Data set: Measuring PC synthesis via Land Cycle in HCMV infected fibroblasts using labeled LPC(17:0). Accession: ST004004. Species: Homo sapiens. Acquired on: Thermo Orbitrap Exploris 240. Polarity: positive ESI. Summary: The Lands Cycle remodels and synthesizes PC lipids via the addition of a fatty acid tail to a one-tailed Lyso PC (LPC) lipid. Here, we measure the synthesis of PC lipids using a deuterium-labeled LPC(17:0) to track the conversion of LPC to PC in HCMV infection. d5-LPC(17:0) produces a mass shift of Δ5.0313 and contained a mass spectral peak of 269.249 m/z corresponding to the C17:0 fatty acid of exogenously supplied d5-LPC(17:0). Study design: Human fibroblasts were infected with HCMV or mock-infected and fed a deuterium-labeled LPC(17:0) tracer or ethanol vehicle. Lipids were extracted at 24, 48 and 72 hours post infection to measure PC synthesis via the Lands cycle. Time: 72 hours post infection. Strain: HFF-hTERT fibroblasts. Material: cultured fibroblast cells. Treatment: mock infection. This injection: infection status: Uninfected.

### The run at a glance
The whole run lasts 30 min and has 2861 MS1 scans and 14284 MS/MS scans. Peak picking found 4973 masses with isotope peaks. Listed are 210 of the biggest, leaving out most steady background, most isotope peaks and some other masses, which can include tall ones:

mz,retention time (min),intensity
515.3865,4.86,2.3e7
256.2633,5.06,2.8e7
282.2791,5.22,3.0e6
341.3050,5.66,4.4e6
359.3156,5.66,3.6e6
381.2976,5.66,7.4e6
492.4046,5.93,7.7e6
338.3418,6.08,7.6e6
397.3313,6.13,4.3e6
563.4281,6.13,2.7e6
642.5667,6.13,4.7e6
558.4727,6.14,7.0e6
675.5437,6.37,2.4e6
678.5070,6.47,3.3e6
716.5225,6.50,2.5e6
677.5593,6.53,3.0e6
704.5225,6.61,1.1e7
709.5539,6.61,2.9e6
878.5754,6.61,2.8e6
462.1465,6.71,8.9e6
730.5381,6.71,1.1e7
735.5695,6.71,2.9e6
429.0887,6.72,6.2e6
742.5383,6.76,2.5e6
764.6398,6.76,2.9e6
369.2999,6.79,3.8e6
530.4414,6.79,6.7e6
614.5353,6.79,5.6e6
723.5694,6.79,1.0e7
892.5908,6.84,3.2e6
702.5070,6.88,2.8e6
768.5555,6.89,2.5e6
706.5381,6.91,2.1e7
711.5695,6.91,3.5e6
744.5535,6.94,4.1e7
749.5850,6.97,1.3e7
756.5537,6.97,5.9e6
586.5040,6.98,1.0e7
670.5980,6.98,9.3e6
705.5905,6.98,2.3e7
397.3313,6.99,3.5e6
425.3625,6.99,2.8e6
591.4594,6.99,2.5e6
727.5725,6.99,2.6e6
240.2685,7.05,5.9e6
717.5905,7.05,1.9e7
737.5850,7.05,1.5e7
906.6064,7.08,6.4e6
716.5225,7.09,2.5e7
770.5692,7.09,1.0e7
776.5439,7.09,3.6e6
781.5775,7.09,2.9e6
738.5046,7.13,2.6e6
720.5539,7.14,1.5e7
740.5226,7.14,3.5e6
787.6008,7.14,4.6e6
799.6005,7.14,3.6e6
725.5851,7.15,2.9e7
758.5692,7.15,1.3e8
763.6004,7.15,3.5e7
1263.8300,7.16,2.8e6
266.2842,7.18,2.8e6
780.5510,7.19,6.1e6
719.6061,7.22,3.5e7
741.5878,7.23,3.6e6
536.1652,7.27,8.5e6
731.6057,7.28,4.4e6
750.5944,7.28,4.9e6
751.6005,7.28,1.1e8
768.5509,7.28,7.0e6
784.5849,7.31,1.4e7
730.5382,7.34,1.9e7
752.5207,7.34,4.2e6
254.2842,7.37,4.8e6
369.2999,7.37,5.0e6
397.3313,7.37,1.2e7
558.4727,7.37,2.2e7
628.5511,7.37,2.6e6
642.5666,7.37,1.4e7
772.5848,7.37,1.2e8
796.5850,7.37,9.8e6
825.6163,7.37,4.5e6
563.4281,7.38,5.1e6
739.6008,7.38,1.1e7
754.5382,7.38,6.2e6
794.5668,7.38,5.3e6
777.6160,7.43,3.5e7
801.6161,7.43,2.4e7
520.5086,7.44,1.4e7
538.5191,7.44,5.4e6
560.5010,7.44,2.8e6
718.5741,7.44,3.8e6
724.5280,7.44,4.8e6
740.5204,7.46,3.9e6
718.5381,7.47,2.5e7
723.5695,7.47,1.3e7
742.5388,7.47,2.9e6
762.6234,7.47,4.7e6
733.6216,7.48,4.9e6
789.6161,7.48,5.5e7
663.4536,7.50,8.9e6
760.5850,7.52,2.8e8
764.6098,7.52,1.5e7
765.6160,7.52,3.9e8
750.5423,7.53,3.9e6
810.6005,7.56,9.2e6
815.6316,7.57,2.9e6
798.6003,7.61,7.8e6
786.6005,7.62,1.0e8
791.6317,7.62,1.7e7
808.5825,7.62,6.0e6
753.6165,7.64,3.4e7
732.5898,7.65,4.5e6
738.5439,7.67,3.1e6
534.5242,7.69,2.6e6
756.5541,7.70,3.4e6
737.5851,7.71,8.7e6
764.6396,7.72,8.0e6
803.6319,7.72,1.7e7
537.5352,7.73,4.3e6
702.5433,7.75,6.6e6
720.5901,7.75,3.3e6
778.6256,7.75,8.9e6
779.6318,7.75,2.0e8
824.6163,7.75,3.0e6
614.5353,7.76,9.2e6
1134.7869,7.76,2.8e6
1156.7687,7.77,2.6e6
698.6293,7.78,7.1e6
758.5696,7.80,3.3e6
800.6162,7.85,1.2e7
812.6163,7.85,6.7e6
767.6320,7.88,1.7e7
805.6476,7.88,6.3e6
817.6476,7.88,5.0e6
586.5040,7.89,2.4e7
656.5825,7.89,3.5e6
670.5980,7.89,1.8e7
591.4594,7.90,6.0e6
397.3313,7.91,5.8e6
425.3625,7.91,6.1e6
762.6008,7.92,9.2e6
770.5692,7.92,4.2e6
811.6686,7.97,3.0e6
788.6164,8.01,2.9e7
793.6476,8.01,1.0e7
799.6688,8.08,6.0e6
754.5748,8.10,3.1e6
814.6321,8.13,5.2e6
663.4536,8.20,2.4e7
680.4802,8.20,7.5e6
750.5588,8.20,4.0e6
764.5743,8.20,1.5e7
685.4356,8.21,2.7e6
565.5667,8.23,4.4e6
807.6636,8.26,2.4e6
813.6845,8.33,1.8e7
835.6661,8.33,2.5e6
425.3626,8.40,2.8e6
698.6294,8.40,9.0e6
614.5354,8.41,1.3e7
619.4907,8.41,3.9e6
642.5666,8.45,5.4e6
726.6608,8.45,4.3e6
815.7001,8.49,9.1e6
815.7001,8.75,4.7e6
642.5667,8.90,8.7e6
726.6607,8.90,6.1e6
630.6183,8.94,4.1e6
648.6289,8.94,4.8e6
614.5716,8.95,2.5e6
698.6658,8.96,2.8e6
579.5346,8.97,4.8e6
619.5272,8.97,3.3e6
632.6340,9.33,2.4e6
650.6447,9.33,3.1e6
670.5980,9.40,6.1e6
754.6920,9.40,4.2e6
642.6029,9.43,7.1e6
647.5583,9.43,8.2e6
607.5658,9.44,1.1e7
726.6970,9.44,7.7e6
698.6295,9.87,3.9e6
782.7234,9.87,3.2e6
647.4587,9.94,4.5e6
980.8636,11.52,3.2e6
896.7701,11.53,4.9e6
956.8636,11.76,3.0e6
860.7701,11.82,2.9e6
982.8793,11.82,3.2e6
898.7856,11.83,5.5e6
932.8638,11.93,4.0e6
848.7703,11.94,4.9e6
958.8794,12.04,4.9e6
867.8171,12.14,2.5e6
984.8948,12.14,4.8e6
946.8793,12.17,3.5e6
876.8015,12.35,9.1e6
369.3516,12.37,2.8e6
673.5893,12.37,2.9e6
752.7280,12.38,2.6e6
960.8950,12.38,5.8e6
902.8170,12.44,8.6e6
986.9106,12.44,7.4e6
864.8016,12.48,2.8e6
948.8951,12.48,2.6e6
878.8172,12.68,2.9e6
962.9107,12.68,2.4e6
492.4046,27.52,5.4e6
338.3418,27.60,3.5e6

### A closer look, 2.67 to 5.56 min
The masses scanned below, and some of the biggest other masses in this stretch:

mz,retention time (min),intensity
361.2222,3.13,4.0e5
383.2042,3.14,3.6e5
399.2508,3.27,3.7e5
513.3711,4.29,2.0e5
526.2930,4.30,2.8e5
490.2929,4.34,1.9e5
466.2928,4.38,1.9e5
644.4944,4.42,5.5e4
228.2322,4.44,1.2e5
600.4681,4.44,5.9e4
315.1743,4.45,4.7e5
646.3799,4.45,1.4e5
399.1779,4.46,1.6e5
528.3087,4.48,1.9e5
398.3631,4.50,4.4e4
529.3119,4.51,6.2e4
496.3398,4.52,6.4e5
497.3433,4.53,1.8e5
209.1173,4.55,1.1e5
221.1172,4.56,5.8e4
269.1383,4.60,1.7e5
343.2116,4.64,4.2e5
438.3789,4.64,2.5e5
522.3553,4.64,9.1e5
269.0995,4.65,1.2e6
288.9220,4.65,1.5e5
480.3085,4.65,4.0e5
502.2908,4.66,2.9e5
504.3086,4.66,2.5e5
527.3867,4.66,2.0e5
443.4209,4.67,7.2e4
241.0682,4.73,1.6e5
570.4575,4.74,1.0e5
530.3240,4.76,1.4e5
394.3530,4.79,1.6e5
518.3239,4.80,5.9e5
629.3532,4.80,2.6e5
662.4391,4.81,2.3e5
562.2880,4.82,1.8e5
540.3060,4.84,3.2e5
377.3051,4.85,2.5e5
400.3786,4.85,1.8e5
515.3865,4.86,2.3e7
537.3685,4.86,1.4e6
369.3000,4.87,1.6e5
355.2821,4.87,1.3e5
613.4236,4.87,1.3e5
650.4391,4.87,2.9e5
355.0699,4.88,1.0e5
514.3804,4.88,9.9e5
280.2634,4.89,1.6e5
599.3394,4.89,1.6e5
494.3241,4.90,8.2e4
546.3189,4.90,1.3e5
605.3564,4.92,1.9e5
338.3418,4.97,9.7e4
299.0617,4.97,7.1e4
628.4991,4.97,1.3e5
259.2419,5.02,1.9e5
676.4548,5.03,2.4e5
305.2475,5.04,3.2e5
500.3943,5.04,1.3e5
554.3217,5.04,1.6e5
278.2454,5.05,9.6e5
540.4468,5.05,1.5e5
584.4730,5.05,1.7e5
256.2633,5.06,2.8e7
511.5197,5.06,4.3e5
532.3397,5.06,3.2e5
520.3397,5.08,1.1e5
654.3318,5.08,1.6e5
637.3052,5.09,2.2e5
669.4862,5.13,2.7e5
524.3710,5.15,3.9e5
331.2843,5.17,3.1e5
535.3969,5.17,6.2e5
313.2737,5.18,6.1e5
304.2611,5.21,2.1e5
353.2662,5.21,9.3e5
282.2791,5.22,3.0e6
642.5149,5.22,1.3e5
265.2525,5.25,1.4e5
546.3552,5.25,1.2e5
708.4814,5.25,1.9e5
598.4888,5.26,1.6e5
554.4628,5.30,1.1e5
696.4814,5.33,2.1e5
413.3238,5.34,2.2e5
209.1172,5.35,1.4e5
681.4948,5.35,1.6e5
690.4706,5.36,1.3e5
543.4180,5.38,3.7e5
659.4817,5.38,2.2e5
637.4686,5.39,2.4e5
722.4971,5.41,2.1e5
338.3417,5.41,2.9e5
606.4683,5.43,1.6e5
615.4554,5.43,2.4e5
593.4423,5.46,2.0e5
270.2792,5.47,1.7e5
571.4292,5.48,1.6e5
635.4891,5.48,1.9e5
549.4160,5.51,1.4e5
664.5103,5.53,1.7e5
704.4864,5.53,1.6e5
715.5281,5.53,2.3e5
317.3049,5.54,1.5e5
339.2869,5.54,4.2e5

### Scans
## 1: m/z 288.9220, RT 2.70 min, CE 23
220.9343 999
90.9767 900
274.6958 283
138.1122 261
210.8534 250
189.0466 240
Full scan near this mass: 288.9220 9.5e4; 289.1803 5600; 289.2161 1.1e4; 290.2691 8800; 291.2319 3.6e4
Reads as inorganic or metal-containing ion.

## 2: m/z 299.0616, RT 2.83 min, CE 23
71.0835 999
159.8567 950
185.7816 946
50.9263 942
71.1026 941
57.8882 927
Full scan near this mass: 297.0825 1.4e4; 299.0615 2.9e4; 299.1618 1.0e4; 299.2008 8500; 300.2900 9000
Reads as inorganic or metal-containing ion.

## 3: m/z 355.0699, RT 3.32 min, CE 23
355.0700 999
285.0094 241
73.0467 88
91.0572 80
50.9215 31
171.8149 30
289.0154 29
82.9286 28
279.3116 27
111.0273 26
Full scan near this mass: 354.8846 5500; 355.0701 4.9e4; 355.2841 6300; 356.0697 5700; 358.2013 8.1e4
Reads as siloxane background ion.

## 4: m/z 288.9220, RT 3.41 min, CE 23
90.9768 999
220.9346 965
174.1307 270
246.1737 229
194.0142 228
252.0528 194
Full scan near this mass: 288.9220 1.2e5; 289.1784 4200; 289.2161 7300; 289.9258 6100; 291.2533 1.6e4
Reads as inorganic or metal-containing ion. This scan alone may not settle the call.

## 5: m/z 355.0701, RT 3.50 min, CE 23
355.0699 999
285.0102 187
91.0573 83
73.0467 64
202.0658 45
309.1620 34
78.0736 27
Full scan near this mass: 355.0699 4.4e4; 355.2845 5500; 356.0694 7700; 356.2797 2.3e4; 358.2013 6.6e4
Reads as siloxane background ion.

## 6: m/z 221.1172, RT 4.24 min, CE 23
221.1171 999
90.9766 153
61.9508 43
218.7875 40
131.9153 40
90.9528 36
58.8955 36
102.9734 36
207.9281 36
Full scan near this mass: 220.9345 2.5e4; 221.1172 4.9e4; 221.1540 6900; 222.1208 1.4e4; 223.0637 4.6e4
Tentative composition C13H17O3+. This scan alone may not settle the call.

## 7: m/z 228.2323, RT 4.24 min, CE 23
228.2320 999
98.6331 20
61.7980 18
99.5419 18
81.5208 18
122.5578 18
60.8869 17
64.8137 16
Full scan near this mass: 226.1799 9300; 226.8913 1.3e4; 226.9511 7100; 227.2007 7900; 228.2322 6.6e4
The ion is C14H30NO+. This scan alone may not settle the call.

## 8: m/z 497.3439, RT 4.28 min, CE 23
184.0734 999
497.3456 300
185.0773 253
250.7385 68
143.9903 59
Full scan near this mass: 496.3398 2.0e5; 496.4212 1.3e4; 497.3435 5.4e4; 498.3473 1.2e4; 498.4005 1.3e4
Tentative composition C24H51NO7P+. What was isolated is the M+1 isotope of that ion.

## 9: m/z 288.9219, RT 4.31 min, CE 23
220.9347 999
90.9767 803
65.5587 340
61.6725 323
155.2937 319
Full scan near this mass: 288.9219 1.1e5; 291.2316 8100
Reads as inorganic or metal-containing ion. This scan alone may not settle the call.

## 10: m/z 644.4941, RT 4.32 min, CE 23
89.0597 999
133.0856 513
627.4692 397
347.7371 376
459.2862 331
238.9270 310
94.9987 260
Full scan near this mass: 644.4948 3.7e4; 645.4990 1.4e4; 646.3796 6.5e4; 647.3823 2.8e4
Assigned product ions: 627.4692 C32H67O11+, 133.0856 C6H13O3+, 89.0597 C4H9O2+. Likely formula C32H66O11 ([M+NH4]+, ion C32H70NO11+).
Candidates for C32H66O11 [M+NH4]+, with the chance of each: CCCCCCCCCCCCOCCOCCOCCOCCOCCOCCOCCOCCOCCOCCO 0.46 | other 0.54

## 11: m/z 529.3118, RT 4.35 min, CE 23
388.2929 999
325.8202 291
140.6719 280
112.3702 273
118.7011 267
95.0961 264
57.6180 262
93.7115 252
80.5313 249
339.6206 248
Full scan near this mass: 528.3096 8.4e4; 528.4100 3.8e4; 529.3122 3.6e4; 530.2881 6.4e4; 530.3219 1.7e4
Neutral losses: C2H8NO4P to 388.2929. Tentative composition C27H47NO7P+. What was isolated is the M+1 isotope of that ion.

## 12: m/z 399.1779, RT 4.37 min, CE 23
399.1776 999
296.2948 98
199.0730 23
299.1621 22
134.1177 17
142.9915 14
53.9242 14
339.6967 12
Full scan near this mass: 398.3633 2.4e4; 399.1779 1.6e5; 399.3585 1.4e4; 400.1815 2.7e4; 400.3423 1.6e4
Tentative composition C21H28NaO6+. This scan alone may not settle the call.

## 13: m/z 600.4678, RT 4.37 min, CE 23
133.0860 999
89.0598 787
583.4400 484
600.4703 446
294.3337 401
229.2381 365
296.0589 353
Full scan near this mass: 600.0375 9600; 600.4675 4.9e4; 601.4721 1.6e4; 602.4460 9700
Neutral losses: NH3 to 583.4400. Peaks explained: 583.4400 C30H63O10+, 133.0860 C6H13O3+, 89.0598 C4H9O2+. [M+NH4]+ of C30H62O10; a weak lead is Polidocanol, CCCCCCCCCCCCOCCOCCOCCOCCOCCOCCOCCOCCOCCO or something close to it. Class: Organooxygen compounds.

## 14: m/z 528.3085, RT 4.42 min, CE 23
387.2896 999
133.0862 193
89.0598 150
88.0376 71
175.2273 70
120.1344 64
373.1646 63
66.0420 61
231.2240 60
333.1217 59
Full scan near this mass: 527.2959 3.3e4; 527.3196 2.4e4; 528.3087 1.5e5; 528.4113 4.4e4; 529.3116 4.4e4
lysophosphatidylethanolamine; LPE 22:5; C27H46NO7P; [M+H]+. Double-bond position and branching are not determined.

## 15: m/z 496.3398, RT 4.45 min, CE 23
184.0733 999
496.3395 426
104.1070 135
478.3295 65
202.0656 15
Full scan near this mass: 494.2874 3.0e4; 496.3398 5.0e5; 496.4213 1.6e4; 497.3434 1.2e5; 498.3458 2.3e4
Peaks explained: 478.3295 C24H49NO6P+, 184.0733 C5H15NO4P+, 104.1070 C5H14NO+. The ion is C24H51NO7P+. Class: Glycerophospholipids.

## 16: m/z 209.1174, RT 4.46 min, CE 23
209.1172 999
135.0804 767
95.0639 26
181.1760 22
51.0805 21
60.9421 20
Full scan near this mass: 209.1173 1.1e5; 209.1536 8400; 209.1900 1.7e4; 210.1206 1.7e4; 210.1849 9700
The ion is C12H17O3+.

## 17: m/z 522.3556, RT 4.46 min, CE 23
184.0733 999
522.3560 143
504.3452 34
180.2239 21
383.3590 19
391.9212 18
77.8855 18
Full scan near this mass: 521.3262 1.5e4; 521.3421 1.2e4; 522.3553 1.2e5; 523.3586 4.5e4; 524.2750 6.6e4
The ion is C26H53NO7P+. Class: Glycerophospholipids.

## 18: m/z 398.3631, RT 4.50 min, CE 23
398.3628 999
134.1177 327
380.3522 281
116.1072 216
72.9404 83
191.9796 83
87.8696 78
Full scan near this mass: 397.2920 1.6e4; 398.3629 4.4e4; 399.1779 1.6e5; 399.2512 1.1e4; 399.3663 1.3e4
Likely formula C24H47NO3 ([M+H]+, ion C24H48NO3+). Class: Fatty Acyls.

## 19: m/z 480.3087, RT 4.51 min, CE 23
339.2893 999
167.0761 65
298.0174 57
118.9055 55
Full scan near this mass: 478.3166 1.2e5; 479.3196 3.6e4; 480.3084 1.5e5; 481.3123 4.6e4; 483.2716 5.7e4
The ion is C23H47NO7P+. Class: Glycerophospholipids.

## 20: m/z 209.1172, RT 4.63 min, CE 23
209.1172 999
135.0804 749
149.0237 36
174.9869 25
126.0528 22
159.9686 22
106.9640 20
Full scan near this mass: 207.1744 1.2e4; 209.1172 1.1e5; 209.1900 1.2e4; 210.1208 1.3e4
The ion is C12H17O3+.

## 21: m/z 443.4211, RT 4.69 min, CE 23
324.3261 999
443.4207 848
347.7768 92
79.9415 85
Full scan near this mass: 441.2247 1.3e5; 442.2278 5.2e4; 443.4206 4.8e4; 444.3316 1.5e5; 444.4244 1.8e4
Tentative composition C26H55N2O3+. Class: Fatty Acyls.
Candidates for C26H55N2O3 [M]+, with the chance of each: CCCCCCCCCCCCCCCCCC(=O)NCCC[N+](C)(C)CC(O)CO 0.15 | other 0.85

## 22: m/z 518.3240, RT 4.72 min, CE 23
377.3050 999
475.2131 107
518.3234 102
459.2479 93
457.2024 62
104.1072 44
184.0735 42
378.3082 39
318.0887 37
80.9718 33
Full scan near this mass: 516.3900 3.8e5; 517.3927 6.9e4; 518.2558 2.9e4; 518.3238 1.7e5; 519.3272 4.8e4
Lipid: LPE 21:3 (C26H48NO7P, [M+H]+). The chain is known only by its carbons and double bonds.

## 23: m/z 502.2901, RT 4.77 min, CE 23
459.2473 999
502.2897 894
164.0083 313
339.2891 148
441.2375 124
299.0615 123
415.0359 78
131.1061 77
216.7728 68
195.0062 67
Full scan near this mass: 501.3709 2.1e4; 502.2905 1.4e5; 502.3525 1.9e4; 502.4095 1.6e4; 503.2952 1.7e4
Assigned product ions: 459.2473 C21H41NaO7P+, 441.2375 C21H39NaO6P+, 339.2891 C21H39O3+, 164.0083 C2H8NNaO4P+. [M+Na]+ of C23H46NO7P. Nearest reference: LPE 18:1; the fit is partial. The chain is known only by its carbons and double bonds. (lysophosphatidylethanolamine)

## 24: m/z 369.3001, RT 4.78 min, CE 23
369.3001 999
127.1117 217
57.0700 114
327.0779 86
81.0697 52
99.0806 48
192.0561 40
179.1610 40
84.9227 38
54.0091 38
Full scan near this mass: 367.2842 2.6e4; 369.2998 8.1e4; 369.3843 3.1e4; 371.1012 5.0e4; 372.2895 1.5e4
Assigned product ions: 127.1117 C8H15O+, 81.0697 C6H9+, 57.0700 C4H9+. The ion is C22H41O4+.

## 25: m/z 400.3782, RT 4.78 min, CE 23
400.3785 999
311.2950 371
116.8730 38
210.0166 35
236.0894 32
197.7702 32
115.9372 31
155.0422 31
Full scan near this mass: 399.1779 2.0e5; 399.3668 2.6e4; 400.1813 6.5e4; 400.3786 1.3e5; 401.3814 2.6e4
Tentative composition C24H50NO3+.

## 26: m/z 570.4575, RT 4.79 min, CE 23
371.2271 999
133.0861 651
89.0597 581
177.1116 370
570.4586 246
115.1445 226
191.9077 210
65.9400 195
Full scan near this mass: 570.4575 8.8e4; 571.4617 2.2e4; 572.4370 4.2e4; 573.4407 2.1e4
Likely formula C29H60O9 ([M+NH4]+, ion C29H64NO9+).
Candidates for C29H60O9 [M+NH4]+, with the chance of each: CCCCCCCCCCCC(C)OCCOCCOCCOCCOCCOCCOCCOCCO 0.23 | CCCCCCCCCCCCCOCCOCCOCCOCCOCCOCCOCCOCCO 0.06 | CCCCCCC(CCCCCC)OCCOCCOCCOCCOCCOCCOCCOCCO (in silico) 0.03 | other 0.68

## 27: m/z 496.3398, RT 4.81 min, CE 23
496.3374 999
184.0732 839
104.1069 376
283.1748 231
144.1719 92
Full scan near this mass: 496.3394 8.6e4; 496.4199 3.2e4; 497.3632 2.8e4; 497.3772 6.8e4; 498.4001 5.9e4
Assigned ions: 184.0732 C5H15NO4P+, 104.1069 C5H14NO+. The ion is C24H51NO7P+. Class: Glycerophospholipids. May be an in-source fragment.

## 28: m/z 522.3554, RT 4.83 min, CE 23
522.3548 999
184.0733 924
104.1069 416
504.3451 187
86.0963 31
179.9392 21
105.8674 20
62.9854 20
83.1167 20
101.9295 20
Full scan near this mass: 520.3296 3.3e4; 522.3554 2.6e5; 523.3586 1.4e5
Assigned product ions: 184.0733 C5H15NO4P+, 104.1069 C5H14NO+. Lipid: LPC 18:1 (C26H52NO7P, [M+H]+). Double-bond position and branching are not determined.

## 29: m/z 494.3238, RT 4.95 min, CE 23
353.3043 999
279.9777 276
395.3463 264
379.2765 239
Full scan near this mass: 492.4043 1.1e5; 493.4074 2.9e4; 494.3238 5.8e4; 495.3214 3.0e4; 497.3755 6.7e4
The ion is C24H49NO7P+. Class: Glycerophospholipids.

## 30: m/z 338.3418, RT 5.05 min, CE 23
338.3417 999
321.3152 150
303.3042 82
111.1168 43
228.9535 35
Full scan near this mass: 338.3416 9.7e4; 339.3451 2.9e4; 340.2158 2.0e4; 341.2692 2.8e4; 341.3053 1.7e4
The ion is C22H44NO+.

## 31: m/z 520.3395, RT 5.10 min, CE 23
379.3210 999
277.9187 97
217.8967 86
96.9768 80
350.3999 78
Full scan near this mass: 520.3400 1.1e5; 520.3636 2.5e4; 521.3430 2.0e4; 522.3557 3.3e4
Lipid: LPE 21:2 (C26H50NO7P, [M+H]+).

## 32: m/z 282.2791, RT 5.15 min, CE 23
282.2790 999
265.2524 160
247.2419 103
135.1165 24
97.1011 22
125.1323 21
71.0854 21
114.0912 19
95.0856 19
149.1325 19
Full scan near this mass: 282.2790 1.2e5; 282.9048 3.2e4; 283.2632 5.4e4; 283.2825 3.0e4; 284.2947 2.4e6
Neutral losses: NH3 to 265.2524, H2O + NH3 to 247.2419. Tentatively the lipid FA 18:1 amide (C18H35NO, [M+H]+). This scan alone may not settle the call.

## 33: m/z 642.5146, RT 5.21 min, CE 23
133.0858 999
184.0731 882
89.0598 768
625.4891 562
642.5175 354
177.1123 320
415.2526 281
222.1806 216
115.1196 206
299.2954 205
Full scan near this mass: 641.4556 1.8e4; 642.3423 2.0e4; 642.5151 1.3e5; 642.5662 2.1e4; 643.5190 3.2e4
Neutral losses: NH3 to 625.4891.

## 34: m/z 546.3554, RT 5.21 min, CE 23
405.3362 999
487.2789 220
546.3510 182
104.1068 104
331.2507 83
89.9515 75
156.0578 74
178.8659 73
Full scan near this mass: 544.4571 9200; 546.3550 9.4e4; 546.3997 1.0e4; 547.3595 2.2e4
lysophosphatidylethanolamine; LPE 23:3; C28H52NO7P; [M+H]+. The chain is known only by its carbons and double bonds.

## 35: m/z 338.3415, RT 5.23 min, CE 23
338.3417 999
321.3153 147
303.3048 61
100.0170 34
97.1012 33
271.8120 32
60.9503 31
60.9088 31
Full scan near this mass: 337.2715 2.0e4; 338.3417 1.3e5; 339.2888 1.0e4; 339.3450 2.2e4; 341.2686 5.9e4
Fragment formulas: 321.3153 C22H41O+, 303.3048 C22H39+, 97.1012 C7H13+. The ion is C22H44NO+.

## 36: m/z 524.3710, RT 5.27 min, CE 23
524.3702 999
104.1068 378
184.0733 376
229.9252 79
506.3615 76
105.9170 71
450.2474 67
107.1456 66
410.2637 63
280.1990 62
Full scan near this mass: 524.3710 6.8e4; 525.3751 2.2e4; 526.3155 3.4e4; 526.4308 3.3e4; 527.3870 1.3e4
Assigned product ions: 506.3615 C26H53NO6P+, 184.0733 C5H15NO4P+, 104.1068 C5H14NO+. Fragments are those of a lysophosphatidylcholine. Mass fits LPC 18:0, C26H54NO7P, as [M+H]+.

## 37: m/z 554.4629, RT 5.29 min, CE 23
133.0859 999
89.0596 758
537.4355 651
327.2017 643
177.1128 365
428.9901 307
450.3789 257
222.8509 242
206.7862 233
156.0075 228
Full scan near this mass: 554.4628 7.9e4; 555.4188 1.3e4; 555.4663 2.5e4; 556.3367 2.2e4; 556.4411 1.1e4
The ion is C29H64NO8+. Class: Organooxygen compounds.

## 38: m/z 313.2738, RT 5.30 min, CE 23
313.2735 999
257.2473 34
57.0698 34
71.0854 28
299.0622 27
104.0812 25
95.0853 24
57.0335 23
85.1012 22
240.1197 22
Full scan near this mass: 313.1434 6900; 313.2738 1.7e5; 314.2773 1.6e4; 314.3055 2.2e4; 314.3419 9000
Fragments: 257.2473 C16H33O2+, 57.0698 C4H9+. The ion is C19H37O3+.

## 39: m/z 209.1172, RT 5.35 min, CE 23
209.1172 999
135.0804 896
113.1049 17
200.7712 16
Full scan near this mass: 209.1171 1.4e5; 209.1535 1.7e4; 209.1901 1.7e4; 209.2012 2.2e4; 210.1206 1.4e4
The ion is C12H17O3+.

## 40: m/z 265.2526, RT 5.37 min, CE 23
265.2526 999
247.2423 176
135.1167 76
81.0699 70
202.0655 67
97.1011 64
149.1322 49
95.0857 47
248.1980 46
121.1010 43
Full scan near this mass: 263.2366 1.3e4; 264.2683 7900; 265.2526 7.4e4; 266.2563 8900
This mass peaks at the same time as that of scan 32, and the two masses fit one molecule, C18H35NO, as [M+H]+ there and [M+H-NH3]+ here. The ion is then C18H33O+.

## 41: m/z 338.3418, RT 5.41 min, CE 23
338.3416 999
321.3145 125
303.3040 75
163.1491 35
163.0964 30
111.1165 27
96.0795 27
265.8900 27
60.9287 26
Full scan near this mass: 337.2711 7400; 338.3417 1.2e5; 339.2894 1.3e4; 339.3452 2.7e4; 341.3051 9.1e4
Fragment formulas: 321.3145 C22H41O+, 303.3040 C22H39+, 111.1165 C8H15+. The ion is C22H44NO+.

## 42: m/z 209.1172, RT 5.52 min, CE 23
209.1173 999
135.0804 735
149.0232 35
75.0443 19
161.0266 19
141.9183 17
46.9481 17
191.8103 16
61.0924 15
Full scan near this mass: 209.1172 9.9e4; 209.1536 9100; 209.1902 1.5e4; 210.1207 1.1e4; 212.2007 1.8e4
The ion is C12H17O3+.

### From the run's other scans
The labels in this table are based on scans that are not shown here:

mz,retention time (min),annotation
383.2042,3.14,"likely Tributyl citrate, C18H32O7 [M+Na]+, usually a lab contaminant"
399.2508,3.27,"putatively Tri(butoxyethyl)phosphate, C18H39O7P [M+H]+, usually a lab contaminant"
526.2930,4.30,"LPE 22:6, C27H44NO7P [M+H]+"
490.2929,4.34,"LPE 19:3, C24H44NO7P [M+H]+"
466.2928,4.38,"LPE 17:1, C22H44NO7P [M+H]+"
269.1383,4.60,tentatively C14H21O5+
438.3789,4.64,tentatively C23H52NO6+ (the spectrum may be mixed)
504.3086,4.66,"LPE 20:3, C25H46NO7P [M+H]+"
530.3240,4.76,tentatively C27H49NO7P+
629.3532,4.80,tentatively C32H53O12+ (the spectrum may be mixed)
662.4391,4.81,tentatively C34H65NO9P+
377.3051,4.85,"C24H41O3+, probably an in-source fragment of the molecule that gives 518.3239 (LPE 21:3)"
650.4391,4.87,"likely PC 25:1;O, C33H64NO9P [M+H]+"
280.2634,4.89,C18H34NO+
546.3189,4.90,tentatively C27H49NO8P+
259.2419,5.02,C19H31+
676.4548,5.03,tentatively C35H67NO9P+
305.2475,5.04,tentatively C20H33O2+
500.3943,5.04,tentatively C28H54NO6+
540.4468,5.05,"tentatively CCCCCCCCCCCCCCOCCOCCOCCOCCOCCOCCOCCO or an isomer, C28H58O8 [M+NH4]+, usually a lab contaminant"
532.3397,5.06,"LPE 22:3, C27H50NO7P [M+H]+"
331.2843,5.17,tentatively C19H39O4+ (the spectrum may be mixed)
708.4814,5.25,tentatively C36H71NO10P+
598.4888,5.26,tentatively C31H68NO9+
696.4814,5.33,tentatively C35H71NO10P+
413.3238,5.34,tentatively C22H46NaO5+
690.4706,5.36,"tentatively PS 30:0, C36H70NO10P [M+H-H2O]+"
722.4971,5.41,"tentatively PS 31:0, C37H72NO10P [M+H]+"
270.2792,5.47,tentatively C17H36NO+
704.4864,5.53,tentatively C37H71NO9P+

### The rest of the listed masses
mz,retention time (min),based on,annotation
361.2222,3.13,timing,"probably [M+H]+ of the molecule that gives 383.2042 (likely Tributyl citrate), usually a lab contaminant"
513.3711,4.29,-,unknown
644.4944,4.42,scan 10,probably C32H66O11 [M+NH4]+
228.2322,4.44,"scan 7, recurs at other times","probably C14H30NO+ (perhaps background, or a peak's tail)"
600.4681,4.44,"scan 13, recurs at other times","tentatively Polidocanol or an isomer, C30H62O10 [M+NH4]+, usually a lab contaminant (perhaps background, or a peak's tail)"
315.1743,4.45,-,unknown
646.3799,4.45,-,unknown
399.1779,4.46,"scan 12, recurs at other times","tentatively C21H28NaO6+ (perhaps background, or a peak's tail)"
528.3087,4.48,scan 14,"LPE 22:5, C27H46NO7P [M+H]+"
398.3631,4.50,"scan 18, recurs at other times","probably C24H47NO3 [M+H]+ (perhaps background, or a peak's tail)"
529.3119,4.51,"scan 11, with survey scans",probably an isotope peak of 528.3087
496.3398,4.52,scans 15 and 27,C24H51NO7P+
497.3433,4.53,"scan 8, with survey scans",probably an isotope peak of 496.3398
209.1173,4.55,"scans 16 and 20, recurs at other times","C12H17O3+ (perhaps background, or a peak's tail)"
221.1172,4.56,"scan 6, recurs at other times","tentatively C13H17O3+ (perhaps background, or a peak's tail)"
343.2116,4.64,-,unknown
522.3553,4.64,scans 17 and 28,"LPC 18:1, C26H52NO7P [M+H]+"
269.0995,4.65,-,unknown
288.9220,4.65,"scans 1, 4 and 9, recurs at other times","probably an inorganic or metal-containing ion (perhaps background, or a peak's tail)"
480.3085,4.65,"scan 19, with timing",probably [M+H]+ of the molecule that gives 502.2908 (tentatively LPE 18:1 or an isomer)
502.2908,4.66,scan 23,"tentatively LPE 18:1 or an isomer, C23H46NO7P [M+Na]+"
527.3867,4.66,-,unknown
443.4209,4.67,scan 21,tentatively C26H55N2O3+
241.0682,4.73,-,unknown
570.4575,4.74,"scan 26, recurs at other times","probably C29H60O9 [M+NH4]+ (perhaps background, or a peak's tail)"
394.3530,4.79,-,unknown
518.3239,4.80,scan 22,"LPE 21:3, C26H48NO7P [M+H]+"
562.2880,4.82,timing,probably [M+2Na-H]+ of the molecule that gives 518.3239 (LPE 21:3)
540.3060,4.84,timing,probably [M+Na]+ of the molecule that gives 518.3239 (LPE 21:3)
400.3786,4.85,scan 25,tentatively C24H50NO3+
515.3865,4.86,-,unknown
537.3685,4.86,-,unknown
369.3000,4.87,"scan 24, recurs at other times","C22H41O4+ (perhaps background, or a peak's tail)"
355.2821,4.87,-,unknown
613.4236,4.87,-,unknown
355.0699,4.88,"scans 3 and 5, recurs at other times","probably a siloxane background ion (perhaps background, or a peak's tail)"
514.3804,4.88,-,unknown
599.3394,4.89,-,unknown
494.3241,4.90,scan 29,C24H49NO7P+
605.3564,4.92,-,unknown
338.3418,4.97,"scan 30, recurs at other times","C22H44NO+ (perhaps background, or a peak's tail)"
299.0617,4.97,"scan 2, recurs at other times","probably an inorganic or metal-containing ion (perhaps background, or a peak's tail)"
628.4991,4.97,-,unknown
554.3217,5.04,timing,probably [M+Na]+ of the molecule that gives 532.3397 (LPE 22:3)
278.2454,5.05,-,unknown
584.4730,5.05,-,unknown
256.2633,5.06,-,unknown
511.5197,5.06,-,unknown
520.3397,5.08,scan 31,"LPE 21:2, C26H50NO7P [M+H]+"
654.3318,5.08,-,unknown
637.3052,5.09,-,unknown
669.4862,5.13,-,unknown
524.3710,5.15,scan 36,"LPC 18:0, C26H54NO7P [M+H]+"
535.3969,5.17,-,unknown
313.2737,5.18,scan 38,C19H37O3+
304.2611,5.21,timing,"probably [M+Na]+ of the molecule that gives 282.2791 (tentatively FA 18:1 amide), usually a lab contaminant"
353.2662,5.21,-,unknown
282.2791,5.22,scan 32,"tentatively FA 18:1 amide, C18H35NO [M+H]+, usually a lab contaminant"
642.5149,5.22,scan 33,unknown
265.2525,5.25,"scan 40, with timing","probably [M+H-NH3]+ of the molecule that gives 282.2791 (tentatively FA 18:1 amide), usually a lab contaminant"
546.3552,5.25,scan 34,"LPE 23:3, C28H52NO7P [M+H]+"
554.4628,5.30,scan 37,C29H64NO8+
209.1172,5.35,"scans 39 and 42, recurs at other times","C12H17O3+ (perhaps background, or a peak's tail)"
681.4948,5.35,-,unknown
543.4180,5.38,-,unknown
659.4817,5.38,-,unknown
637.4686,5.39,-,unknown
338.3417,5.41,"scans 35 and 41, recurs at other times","C22H44NO+ (perhaps background, or a peak's tail)"
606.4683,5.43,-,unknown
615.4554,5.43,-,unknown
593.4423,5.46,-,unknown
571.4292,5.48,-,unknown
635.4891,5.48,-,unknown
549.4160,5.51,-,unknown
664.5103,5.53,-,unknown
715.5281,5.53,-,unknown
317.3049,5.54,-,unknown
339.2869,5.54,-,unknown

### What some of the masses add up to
- At 3.14 min, 2 masses probably come from one molecule, likely Tributyl citrate (C18H32O7), usually a lab contaminant: 383.2042 [M+Na]+ and 361.2222 [M+H]+.
- At 4.66 min, 2 masses probably come from one molecule, tentatively LPE 18:1 or an isomer (C23H46NO7P): 502.2908 [M+Na]+ and 480.3085 [M+H]+.
- At 4.80 min, 4 masses probably come from one molecule, LPE 21:3 (C26H48NO7P): 518.3239 [M+H]+, 540.3060 [M+Na]+, 562.2880 [M+2Na-H]+ and 377.3051 fragment.
- At 5.06 min, 2 masses probably come from one molecule, LPE 22:3 (C27H50NO7P): 532.3397 [M+H]+ and 554.3217 [M+Na]+.
- At 5.22 min, 3 masses probably come from one molecule, tentatively FA 18:1 amide (C18H35NO), usually a lab contaminant: 282.2791 [M+H]+, 304.2611 [M+Na]+ and 265.2525 [M+H-NH3]+.